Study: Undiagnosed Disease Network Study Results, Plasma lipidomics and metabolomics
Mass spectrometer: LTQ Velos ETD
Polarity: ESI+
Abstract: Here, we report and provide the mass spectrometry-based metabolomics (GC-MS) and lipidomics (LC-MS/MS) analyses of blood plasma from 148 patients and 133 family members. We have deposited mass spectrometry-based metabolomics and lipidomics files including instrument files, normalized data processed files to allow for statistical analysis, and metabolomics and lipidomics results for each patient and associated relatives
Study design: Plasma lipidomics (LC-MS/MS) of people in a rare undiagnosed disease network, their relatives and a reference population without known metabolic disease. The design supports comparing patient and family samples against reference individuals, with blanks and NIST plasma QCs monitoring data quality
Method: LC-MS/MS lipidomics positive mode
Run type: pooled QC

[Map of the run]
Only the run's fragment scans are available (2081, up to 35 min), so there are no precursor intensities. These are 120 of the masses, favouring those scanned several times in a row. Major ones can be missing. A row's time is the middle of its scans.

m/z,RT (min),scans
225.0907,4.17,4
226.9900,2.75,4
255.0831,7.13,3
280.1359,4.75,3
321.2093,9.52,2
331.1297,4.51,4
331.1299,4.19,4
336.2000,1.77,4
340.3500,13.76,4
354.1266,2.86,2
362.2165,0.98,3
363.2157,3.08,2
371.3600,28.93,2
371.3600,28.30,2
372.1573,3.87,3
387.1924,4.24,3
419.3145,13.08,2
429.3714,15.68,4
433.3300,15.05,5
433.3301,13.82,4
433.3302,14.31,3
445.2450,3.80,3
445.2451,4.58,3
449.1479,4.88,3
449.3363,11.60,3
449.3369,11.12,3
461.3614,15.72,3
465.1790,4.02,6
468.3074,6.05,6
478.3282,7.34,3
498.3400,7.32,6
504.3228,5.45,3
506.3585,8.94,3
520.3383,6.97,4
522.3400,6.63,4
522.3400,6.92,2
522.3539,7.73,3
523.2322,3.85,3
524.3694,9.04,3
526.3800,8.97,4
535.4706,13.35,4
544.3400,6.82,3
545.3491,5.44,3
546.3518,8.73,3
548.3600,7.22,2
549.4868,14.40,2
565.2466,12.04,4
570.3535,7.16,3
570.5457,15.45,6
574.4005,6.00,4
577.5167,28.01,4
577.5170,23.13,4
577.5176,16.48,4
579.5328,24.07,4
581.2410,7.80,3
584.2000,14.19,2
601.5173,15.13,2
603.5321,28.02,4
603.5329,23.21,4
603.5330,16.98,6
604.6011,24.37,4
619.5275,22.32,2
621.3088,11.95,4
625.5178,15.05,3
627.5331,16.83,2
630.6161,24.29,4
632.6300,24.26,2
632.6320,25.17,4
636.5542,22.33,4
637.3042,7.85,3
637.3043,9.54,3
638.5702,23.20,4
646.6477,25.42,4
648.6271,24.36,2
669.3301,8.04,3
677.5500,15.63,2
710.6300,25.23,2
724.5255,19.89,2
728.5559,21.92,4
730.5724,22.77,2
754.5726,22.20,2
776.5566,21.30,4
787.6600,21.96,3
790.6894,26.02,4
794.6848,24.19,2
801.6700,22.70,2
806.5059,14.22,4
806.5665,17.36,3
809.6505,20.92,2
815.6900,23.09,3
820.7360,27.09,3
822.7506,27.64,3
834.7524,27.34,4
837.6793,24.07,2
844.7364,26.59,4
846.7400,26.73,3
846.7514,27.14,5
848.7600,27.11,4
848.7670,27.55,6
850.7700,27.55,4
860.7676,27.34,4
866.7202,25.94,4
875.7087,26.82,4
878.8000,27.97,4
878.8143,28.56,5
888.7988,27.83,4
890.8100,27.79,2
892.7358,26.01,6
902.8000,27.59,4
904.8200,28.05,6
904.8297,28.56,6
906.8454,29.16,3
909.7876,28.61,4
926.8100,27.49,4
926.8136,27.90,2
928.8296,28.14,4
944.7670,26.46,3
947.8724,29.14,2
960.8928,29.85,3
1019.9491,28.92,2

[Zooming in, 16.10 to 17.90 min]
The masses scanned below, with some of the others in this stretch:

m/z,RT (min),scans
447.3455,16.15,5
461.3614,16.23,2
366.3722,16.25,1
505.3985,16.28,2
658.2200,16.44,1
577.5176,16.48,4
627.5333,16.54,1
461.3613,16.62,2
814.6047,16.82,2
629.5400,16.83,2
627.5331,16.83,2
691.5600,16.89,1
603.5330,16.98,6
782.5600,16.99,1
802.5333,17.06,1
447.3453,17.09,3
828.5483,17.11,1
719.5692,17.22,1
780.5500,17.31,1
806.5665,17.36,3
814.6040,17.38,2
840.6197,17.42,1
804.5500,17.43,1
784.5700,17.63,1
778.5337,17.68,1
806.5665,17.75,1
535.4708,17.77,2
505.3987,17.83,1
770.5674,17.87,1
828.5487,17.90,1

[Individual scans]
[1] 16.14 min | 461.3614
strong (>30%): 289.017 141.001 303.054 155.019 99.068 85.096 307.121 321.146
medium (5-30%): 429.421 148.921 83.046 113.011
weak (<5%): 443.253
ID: Ion formula probably C29H49O4+. A better scan would help confirm this. Some main peaks are unassigned, so the spectrum may be mixed.

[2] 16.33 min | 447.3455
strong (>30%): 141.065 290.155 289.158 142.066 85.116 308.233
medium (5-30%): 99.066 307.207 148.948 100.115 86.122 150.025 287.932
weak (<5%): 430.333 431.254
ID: Ion formula probably C28H47O4+. A better scan would help confirm this. Some main peaks are unassigned, so the spectrum may be mixed.

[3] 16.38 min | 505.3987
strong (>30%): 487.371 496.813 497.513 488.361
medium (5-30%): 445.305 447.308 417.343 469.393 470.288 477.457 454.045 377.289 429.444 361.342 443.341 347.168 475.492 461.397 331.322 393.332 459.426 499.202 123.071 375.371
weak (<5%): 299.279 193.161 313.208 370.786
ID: Ion formula probably C30H53N2O4+. A better scan would help confirm this. Some main peaks are unassigned, so the spectrum may be mixed.

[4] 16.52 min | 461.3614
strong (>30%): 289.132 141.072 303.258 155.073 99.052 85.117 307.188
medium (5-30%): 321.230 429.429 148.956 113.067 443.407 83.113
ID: Ion formula probably C29H49O4+. A better scan would help confirm this. Some main peaks are unassigned, so the spectrum may be mixed.

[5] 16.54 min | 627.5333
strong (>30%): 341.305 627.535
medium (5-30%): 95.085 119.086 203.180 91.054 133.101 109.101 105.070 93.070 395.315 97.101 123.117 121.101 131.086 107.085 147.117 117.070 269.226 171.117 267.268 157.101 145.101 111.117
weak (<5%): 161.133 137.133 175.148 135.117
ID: Assigned product ions: 341.305 C21H41O3+, 203.180 C15H23+, 119.086 C9H11+, 95.085 C7H11+. Ion formula probably C41H71O4+.

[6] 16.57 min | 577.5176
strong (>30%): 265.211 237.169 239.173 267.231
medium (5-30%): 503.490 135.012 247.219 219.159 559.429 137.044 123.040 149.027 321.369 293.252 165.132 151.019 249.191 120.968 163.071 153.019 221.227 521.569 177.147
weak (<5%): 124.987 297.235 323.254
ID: Fragments: 267.231 C17H31O2+, 219.159 C11H23O4+. Ion formula probably C37H69O4+. Some main peaks are unassigned, so the spectrum may be mixed.

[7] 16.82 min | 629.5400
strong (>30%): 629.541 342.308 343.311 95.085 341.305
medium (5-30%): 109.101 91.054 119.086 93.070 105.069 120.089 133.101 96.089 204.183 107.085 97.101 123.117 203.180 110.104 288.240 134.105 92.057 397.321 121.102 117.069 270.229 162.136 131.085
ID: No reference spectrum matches. No confident formula. Small ions: 119.086 C9H11+, 109.101 C8H13+, 95.085 C7H11+, 93.070 C7H9+, 91.054 C7H7+.

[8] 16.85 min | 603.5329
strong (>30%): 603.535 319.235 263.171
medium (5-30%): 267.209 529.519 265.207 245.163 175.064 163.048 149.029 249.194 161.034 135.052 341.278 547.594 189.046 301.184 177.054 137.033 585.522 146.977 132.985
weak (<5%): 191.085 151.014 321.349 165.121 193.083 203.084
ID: Ion formula C39H71O4+; adduct and structure open. A better scan would help confirm this. Some main peaks are unassigned, so the spectrum may be mixed.

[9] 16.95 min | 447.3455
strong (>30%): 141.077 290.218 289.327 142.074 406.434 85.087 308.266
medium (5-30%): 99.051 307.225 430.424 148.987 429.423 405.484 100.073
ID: Ion formula probably C28H47O4+. Some main peaks are unassigned, so the spectrum may be mixed.

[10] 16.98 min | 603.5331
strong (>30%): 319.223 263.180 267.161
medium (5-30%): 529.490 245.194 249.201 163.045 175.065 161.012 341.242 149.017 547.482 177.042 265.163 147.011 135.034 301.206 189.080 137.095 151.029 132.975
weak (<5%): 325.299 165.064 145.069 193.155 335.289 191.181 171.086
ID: Ion formula C39H71O4+; adduct and structure open. A better scan would help confirm this.

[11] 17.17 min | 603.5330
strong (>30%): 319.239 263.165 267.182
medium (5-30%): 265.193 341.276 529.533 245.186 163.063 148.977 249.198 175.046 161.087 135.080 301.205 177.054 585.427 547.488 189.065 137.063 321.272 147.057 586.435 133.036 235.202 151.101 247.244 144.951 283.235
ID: Ion formula probably C39H71O4+. A better scan would help confirm this.

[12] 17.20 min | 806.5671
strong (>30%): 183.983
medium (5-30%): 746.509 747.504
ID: Ion formula probably C46H81NO8P+. A better scan would help confirm this. Some main peaks are unassigned, so the spectrum may be mixed.

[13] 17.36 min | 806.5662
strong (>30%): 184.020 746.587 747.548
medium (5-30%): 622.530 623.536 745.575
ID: Ion formula probably C46H81NO8P+. A better scan would help confirm this.

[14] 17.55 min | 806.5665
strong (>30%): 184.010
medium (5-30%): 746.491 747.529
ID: Ion formula probably C46H81NO8P+. A better scan would help confirm this.

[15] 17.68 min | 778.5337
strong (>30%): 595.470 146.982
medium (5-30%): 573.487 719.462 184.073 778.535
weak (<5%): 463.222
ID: Ion formula probably C42H78NNaO8P+. Estimated probability 0.51. Likely class: Glycerophospholipids.

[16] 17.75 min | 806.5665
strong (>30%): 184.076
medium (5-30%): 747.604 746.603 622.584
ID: Ion C46H81NO8P+, likely [M+H]+ of C46H80NO8P; structure open. Estimated probability 0.88.

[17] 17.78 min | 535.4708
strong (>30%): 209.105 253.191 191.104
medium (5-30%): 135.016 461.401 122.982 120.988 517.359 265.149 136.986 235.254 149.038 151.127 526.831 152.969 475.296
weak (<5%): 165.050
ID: Ion formula C34H63O4+; adduct and structure open. A better scan would help confirm this. Some main peaks are unassigned, so the spectrum may be mixed.

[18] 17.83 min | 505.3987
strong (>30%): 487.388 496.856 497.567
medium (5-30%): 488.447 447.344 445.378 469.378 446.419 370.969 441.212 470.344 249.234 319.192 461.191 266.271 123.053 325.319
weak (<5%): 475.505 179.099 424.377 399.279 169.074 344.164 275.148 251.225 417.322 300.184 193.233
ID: Peaks explained: 487.388 C30H51N2O3+, 445.378 C28H49N2O2+. Ion formula probably C30H53N2O4+.

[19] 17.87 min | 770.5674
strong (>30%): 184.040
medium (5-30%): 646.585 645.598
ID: Ion formula probably C43H81NO8P+.

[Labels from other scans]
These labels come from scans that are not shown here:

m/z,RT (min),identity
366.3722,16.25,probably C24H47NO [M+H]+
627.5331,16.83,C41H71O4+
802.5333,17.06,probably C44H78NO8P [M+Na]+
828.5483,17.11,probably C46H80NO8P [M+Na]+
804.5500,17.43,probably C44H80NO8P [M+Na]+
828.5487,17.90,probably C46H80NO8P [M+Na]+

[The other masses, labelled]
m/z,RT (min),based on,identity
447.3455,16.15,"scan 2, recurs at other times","tentatively C28H47O4+ (the spectrum may be mixed) (perhaps background, or a peak's tail)"
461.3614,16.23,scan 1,tentatively C29H49O4+ (the spectrum may be mixed)
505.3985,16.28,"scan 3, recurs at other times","tentatively C30H53N2O4+ (the spectrum may be mixed) (perhaps background, or a peak's tail)"
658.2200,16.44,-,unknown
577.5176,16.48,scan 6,tentatively C37H69O4+ (the spectrum may be mixed)
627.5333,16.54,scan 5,tentatively C41H71O4+
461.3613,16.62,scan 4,tentatively C29H49O4+ (the spectrum may be mixed)
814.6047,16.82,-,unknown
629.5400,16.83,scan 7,unknown
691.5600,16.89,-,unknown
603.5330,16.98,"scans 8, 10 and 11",probably C39H71O4+ (the spectrum may be mixed)
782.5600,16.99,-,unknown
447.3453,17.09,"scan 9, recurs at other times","tentatively C28H47O4+ (the spectrum may be mixed) (perhaps background, or a peak's tail)"
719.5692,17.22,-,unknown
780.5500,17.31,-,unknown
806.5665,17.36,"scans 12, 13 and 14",tentatively C46H81NO8P+ (the spectrum may be mixed)
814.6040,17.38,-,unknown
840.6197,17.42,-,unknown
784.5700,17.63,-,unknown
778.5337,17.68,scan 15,tentatively C42H78NNaO8P+
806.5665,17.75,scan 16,probably C46H80NO8P [M+H]+
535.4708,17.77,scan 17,probably C34H63O4+ (the spectrum may be mixed)
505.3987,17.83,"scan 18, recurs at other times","tentatively C30H53N2O4+ (perhaps background, or a peak's tail)"
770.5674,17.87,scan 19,tentatively C43H81NO8P+